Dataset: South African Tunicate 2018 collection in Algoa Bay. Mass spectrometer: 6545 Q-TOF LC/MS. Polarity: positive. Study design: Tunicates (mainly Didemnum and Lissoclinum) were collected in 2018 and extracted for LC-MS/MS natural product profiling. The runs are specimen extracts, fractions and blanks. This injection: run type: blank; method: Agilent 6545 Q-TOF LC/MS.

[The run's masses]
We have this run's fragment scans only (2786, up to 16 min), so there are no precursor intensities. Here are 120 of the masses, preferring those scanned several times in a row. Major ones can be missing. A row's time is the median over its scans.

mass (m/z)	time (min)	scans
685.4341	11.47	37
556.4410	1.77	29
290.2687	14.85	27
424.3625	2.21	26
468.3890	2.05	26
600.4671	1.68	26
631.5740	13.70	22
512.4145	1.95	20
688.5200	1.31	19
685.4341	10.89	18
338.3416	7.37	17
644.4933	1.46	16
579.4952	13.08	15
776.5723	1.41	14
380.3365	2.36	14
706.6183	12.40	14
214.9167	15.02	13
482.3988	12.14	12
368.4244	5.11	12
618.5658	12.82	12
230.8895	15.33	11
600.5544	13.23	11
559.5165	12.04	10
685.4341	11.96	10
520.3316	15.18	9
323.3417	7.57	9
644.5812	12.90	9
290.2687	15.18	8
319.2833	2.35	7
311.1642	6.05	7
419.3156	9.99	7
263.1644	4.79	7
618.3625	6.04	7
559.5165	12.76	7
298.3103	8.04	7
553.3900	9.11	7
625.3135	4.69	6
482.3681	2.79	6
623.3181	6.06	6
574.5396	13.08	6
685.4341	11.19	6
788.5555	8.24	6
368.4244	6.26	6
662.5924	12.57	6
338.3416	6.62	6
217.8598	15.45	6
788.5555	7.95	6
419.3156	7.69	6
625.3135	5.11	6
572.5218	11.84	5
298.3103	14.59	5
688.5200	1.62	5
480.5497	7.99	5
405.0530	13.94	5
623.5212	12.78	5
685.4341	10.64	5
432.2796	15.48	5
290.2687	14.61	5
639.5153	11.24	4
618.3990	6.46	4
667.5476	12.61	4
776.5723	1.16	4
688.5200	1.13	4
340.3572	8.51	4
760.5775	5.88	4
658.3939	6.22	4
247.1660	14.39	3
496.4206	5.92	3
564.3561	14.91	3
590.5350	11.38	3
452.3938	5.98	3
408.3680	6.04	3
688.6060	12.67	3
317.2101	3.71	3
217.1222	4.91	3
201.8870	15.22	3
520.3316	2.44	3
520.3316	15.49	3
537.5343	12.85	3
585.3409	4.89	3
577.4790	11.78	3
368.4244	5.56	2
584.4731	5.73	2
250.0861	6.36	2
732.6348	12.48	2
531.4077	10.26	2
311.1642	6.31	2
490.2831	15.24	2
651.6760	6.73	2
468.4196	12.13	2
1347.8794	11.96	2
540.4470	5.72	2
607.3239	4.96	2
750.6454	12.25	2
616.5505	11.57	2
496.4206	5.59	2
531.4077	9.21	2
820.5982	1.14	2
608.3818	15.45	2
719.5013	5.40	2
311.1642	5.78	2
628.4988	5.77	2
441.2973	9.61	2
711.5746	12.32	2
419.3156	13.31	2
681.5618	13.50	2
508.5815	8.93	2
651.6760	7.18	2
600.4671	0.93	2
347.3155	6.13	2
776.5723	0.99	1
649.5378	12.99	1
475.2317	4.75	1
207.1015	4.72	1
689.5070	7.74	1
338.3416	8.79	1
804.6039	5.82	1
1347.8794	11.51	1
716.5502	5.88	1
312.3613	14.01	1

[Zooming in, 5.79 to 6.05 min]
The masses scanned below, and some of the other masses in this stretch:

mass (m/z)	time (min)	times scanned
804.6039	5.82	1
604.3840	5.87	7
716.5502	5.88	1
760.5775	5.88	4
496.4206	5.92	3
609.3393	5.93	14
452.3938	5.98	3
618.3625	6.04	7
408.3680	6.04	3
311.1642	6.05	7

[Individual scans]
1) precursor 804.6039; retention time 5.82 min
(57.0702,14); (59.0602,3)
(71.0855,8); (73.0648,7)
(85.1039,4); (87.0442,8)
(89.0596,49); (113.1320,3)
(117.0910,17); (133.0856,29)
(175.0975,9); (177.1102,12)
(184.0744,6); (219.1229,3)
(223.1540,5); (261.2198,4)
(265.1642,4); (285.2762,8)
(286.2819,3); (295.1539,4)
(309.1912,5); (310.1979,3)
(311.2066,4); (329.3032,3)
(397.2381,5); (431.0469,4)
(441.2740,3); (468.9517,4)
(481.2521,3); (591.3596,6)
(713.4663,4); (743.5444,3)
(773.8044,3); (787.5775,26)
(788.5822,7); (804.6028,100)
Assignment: [M+NH4]+ of C40H82O14; a weak lead is CCCCCCCCCCCCCCOCCOCCOCCOCCOCCOCCOCCOCCOCCOCCOCCOCCOCCO or something close to it. (p = 0.56).
Fragment ions: m/z 804.6028 C40H86NO14+ precursor; m/z 787.5775 C40H83O14+ (NH3 lost); m/z 591.3596 C26H55O14+; m/z 397.2381 C25H33O4+; m/z 329.3032 C20H41O3+; m/z 311.2066 C14H31O7+; m/z 309.1912 C14H29O7+; m/z 295.1539 C16H23O5+; m/z 265.1642 C12H25O6+; m/z 261.2198 C18H29O+; m/z 223.1540 C10H23O5+; m/z 219.1229 C10H19O5+; m/z 133.0856 C6H13O3+; m/z 117.0910 C6H13O2+; m/z 113.1320 C8H17+; m/z 89.0596 C4H9O2+; m/z 87.0442 C4H7O2+; m/z 73.0648 C4H9O+; m/z 71.0855 C5H11+; m/z 57.0702 C4H9+

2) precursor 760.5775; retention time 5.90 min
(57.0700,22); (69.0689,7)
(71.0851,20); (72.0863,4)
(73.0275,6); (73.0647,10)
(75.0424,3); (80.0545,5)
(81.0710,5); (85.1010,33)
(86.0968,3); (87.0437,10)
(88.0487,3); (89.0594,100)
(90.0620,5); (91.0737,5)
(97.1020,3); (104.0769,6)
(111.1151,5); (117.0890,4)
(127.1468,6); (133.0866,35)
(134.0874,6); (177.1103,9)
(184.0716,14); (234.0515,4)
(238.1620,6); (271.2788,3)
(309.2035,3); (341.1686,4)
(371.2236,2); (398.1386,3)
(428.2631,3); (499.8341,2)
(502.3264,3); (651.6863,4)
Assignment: [M+NH4]+ of C38H78O13; a weak lead is CCCCCCCCCCCCCCOCCOCCOCCOCCOCCOCCOCCOCCOCCOCCOCCOCCO or something close to it. (p = 0.52). Likely class: Organooxygen compounds.
Fragment ions: m/z 133.0866 C6H13O3+; m/z 89.0594 C4H9O2+; m/z 87.0437 C4H7O2+; m/z 85.1010 C6H13+; m/z 73.0647 C4H9O+; m/z 73.0275 C3H5O2+; m/z 71.0851 C5H11+; m/z 69.0689 C5H9+; m/z 57.0700 C4H9+
Ranked candidates for C38H78O13 [M+NH4]+: CCCCCCCCCCCCCCOCCOCCOCCOCCOCCOCCOCCOCCOCCOCCOCCOCCO, p=37%; other, p=63%

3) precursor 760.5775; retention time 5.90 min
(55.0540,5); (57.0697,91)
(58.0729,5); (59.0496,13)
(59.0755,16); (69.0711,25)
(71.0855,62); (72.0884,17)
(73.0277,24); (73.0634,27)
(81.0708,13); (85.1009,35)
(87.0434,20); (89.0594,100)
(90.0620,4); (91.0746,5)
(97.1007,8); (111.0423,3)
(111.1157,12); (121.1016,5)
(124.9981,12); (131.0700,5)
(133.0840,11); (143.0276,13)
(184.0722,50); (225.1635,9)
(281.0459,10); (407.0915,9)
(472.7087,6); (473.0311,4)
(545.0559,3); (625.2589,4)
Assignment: By mass alone: 121.1016 C9H13+, 97.1007 C7H13+, 89.0594 C4H9O2+, 87.0434 C4H7O2+, 85.1009 C6H13+, 73.0277 C3H5O2+, 71.0855 C5H11+, 59.0496 C3H7O+, 57.0697 C4H9+. Often a marker: 89.0594 (polyethylene glycol unit); isomers are possible.

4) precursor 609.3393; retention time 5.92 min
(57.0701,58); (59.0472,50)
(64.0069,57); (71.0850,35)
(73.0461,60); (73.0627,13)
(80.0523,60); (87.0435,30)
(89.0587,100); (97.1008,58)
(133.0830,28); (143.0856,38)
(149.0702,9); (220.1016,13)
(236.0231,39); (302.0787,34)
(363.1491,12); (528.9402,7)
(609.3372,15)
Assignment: Tentative composition C34H50NaO8+. This scan alone may not settle the call. (p = 0.76).
Fragment ions: m/z 609.3372 C34H50NaO8+ precursor; m/z 302.0787 C16H14O6+•; m/z 143.0856 C11H11+; m/z 97.1008 C7H13+; m/z 87.0435 C4H7O2+; m/z 71.0850 C5H11+; m/z 57.0701 C4H9+

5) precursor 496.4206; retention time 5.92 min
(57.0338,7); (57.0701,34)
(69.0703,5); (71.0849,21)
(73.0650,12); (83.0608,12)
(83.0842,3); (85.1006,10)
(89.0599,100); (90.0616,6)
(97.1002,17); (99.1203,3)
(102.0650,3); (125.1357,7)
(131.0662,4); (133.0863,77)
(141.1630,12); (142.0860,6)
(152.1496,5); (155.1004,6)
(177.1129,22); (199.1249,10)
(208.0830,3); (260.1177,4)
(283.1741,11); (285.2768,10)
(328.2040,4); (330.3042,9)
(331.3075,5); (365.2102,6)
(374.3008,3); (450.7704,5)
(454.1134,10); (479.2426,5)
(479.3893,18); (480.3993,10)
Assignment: [M+NH4]+ of C26H54O7; a weak lead is 3,6,9,12,15,18-Hexaoxadotriacontan-1-ol, CCCCCCCCCCCCCCOCCOCCOCCOCCOCCOCCO or something close to it. (p = 0.55). Likely class: Organooxygen compounds.
Fragment ions: m/z 283.1741 C12H27O7+; m/z 141.1630 C10H21+; m/z 97.1002 C7H13+; m/z 85.1006 C6H13+; m/z 73.0650 C4H9O+; m/z 71.0849 C5H11+; m/z 69.0703 C5H9+; m/z 57.0701 C4H9+; m/z 57.0338 C3H5O+

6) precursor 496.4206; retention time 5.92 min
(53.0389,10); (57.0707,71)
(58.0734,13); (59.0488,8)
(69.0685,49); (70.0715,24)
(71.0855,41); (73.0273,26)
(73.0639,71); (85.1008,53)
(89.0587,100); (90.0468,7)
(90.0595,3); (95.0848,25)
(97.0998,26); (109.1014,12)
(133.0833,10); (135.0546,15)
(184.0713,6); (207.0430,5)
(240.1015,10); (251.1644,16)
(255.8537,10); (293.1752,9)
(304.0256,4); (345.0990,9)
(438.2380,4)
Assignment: Ion C26H58NO7+, likely [M+NH4]+ of C26H54O7; structure open. (p = 0.74). Likely class: Organooxygen compounds.
Fragment ions: m/z 251.1644 C15H23O3+; m/z 109.1014 C8H13+; m/z 95.0848 C7H11+; m/z 85.1008 C6H13+; m/z 73.0639 C4H9O+; m/z 71.0855 C5H11+; m/z 59.0488 C3H7O+; m/z 57.0707 C4H9+; m/z 53.0389 C4H5+
Ranked candidates for C26H54O7 [M+NH4]+: 3,6,9,12,15,18-Hexaoxadotriacontan-1-ol, CCCCCCCCCCCCCCOCCOCCOCCOCCOCCOCCO, p=38%; other, p=62%

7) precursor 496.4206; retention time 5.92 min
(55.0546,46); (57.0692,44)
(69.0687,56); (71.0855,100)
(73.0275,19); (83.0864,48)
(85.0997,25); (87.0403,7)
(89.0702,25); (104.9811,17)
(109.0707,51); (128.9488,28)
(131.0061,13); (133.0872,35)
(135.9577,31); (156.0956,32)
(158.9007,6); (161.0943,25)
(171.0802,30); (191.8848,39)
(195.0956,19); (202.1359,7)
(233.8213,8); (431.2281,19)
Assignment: Tentative composition C26H58NO7+. This scan alone may not settle the call.

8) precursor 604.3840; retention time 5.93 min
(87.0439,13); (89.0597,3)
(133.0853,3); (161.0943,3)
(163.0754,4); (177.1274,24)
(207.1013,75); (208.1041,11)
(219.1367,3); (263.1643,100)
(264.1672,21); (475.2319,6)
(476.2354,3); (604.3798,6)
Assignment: [M+NH4]+ of C34H50O8, probably Cc1cc(CCC(=O)OCCOCCOCCOC(=O)CCc2cc(C)c(O)c(C(C)(C)C)c2)cc(C(C)(C)C)c1O. (p = 0.74). Likely class: Benzene and substituted derivatives.
Fragment ions: m/z 604.3798 C34H54NO8+ precursor; m/z 475.2319 C26H35O8+; m/z 263.1643 C16H23O3+ (piece *CCOC(=O)CCc1cc(C)c(O)c(C(C)(C)C)c1); m/z 207.1013 C12H15O3+; m/z 177.1274 C12H17O+ (piece *Cc1cc(C)c(O)c(C(C)(C)C)c1); m/z 87.0439 C4H7O2+
Ranked candidates for C34H50O8 [M+NH4]+: Cc1cc(CCC(=O)OCCOCCOCCOC(=O)CCc2cc(C)c(O)c(C(C)(C)C)c2)cc(C(C)(C)C)c1O, p=74%; Cc1cc(O)c(C(C)(C)C)cc1CCC(=O)OCCOCCOCCOC(=O)CCc1cc(C(C)(C)C)c(O)cc1C, p=5%; other, p=21%

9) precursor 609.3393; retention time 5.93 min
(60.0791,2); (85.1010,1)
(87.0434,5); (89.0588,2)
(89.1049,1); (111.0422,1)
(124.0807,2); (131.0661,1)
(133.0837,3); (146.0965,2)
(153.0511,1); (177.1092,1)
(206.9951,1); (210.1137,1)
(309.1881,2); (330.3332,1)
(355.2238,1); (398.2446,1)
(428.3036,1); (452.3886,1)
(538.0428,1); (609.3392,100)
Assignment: Tentative composition C34H50NaO8+. This scan alone may not settle the call.

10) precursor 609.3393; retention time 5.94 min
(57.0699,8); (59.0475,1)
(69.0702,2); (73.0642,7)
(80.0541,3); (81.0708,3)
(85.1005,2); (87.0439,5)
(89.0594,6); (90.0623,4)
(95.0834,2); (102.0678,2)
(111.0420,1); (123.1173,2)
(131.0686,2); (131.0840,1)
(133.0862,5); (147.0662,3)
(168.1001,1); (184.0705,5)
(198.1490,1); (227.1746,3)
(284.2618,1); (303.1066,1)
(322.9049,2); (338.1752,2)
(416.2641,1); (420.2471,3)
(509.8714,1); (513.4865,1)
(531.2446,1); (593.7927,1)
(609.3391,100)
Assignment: By mass alone: 133.0862 C6H13O3+, 123.1173 C9H15+, 89.0594 C4H9O2+, 87.0439 C4H7O2+, 85.1005 C6H13+, 69.0702 C5H9+, 57.0699 C4H9+. Often a marker: 133.0862 (polyethylene glycol unit), 89.0594 (polyethylene glycol unit); isomers are possible.

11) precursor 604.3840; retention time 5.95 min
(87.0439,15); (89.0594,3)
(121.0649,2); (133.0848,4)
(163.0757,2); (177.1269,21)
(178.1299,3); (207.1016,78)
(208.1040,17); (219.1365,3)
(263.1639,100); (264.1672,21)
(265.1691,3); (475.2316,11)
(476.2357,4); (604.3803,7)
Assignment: [M+NH4]+ of C34H50O8, probably Cc1cc(CCC(=O)OCCOCCOCCOC(=O)CCc2cc(C)c(O)c(C(C)(C)C)c2)cc(C(C)(C)C)c1O. (p = 0.74). Likely class: Benzene and substituted derivatives.
Fragment ions: m/z 604.3803 C34H54NO8+ precursor; m/z 475.2316 C26H35O8+; m/z 263.1639 C16H23O3+ (piece *CCOC(=O)CCc1cc(C)c(O)c(C(C)(C)C)c1); m/z 207.1016 C12H15O3+; m/z 177.1269 C12H17O+ (piece *Cc1cc(C)c(O)c(C(C)(C)C)c1); m/z 87.0439 C4H7O2+
Ranked candidates for C34H50O8 [M+NH4]+: Cc1cc(CCC(=O)OCCOCCOCCOC(=O)CCc2cc(C)c(O)c(C(C)(C)C)c2)cc(C(C)(C)C)c1O, p=74%; Cc1cc(O)c(C(C)(C)C)cc1CCC(=O)OCCOCCOCCOC(=O)CCc1cc(C(C)(C)C)c(O)cc1C, p=5%; other, p=21%

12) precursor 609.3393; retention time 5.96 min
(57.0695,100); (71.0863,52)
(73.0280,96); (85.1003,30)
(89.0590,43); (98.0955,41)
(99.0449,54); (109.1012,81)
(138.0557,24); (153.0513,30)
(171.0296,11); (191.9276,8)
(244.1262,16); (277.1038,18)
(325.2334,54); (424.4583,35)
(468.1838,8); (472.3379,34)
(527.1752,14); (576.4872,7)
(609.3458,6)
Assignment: Tentative composition C34H50NaO8+. This scan alone may not settle the call. (p = 0.79).
Fragment ions: m/z 609.3458 C34H50NaO8+ precursor; m/z 325.2334 C17H34NaO4+; m/z 277.1038 C13H18NaO5+; m/z 171.0296 C7H7O5+; m/z 153.0513 C6H10NaO3+; m/z 109.1012 C8H13+; m/z 99.0449 C5H7O2+; m/z 85.1003 C6H13+; m/z 73.0280 C3H5O2+; m/z 71.0863 C5H11+; m/z 57.0695 C4H9+

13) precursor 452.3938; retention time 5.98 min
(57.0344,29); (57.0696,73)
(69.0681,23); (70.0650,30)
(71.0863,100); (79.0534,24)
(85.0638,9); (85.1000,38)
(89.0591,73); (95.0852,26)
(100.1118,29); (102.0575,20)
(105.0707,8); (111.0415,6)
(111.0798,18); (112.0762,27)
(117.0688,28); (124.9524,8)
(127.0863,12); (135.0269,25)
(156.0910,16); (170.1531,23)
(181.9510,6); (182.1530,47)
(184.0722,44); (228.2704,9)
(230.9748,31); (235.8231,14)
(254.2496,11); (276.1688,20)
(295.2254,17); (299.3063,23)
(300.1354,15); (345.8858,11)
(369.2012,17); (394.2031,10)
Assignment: By mass alone: 112.0762 C6H10NO+, 100.1118 C6H14N+, 95.0852 C7H11+, 89.0591 C4H9O2+, 79.0534 C6H7+, 71.0863 C5H11+, 70.0650 C4H8N+, 57.0696 C4H9+. Often a marker: 89.0591 (polyethylene glycol unit), 70.0650 (proline immonium); isomers are possible.

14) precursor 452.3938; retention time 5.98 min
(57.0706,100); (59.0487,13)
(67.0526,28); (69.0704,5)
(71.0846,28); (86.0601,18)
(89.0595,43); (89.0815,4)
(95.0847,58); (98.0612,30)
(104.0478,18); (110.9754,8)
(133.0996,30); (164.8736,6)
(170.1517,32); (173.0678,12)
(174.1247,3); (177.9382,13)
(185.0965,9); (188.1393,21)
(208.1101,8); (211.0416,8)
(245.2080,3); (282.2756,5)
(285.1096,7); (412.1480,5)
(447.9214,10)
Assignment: Tentative composition C24H54NO6+. This scan alone may not settle the call. (p = 0.72).
Fragment ions: m/z 95.0847 C7H11+; m/z 71.0846 C5H11+; m/z 69.0704 C5H9+; m/z 59.0487 C3H7O+; m/z 57.0706 C4H9+
Ranked candidates for C24H50O6 [M+NH4]+: CCCCCCCCCCCCCCOCCOCCOCCOCCOCCO, p=27%; CCCCCCCCCCOCCOCCOCCOCCOCCOCCCC, p=7%; other, p=66%

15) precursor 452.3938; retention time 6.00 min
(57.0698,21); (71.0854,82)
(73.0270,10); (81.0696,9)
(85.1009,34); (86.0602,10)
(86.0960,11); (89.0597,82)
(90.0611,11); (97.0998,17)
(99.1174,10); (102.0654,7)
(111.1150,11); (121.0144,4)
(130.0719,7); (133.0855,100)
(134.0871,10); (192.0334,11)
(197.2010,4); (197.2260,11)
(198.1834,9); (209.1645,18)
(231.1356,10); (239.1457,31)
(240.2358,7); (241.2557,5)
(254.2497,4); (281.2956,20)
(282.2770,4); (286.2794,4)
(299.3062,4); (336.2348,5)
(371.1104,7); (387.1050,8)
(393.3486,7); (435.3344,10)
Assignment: Ion C24H54NO6+, likely [M+NH4]+ of C24H50O6; structure open. (p = 0.74).
Fragment ions: m/z 197.2260 C14H29+; m/z 99.1174 C7H15+; m/z 85.1009 C6H13+; m/z 81.0696 C6H9+; m/z 71.0854 C5H11+; m/z 57.0698 C4H9+
Ranked candidates for C24H50O6 [M+NH4]+: CCCCCCCCCCCCCCOCCOCCOCCOCCOCCO, p=43%; CCCCCCCCCCOCCOCCOCCOCCOCCOCCCC, p=10%; CCCCCCCOCCOCCOCCOCCOCCOCCCCCCC, p=3%; other, p=44%

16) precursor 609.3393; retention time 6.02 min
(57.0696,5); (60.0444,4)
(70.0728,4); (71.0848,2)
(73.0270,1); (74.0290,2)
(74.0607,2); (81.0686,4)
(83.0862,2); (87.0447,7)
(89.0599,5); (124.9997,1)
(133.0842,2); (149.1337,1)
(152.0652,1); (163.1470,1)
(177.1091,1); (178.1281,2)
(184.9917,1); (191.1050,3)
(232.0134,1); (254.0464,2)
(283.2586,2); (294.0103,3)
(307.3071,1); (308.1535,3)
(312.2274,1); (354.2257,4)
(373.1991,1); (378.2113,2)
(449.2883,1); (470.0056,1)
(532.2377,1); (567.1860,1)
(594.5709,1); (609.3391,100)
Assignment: Tentative composition C34H50NaO8+.

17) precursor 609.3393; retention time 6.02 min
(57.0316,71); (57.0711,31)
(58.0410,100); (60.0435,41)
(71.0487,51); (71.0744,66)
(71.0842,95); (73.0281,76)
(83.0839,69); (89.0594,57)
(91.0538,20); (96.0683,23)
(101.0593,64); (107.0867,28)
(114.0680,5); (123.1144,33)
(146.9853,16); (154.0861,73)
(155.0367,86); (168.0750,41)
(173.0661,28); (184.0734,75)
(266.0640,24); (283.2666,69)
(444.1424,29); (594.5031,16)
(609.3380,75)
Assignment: By mass alone: 91.0538 C7H7+, 89.0594 C4H9O2+, 73.0281 C3H5O2+, 60.0435 C2H6NO+. Often a marker: 91.0538 (benzyl or tropylium), 89.0594 (polyethylene glycol unit); isomers are possible.

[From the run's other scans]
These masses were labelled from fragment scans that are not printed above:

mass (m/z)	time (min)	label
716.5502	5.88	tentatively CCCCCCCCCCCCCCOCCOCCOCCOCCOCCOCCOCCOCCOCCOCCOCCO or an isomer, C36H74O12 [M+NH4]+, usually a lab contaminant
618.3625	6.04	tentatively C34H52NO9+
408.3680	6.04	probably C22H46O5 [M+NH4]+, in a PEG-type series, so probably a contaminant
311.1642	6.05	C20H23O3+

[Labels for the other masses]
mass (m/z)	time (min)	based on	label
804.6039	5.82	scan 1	tentatively CCCCCCCCCCCCCCOCCOCCOCCOCCOCCOCCOCCOCCOCCOCCOCCOCCOCCO or an isomer, C40H82O14 [M+NH4]+, usually a lab contaminant
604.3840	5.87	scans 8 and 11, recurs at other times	likely Cc1cc(CCC(=O)OCCOCCOCCOC(=O)CCc2cc(C)c(O)c(C(C)(C)C)c2)cc(C(C)(C)C)c1O, C34H50O8 [M+NH4]+, usually a lab contaminant (perhaps background, or a peak's tail)
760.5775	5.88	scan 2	tentatively CCCCCCCCCCCCCCOCCOCCOCCOCCOCCOCCOCCOCCOCCOCCOCCOCCO or an isomer, C38H78O13 [M+NH4]+, usually a lab contaminant
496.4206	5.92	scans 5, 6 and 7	tentatively 3,6,9,12,15,18-Hexaoxadotriacontan-1-ol or an isomer, C26H54O7 [M+NH4]+, usually a lab contaminant
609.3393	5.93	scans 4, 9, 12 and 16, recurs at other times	tentatively C34H50NaO8+ (perhaps background, or a peak's tail)
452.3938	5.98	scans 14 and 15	probably C24H50O6 [M+NH4]+, in a PEG-type series, so probably a contaminant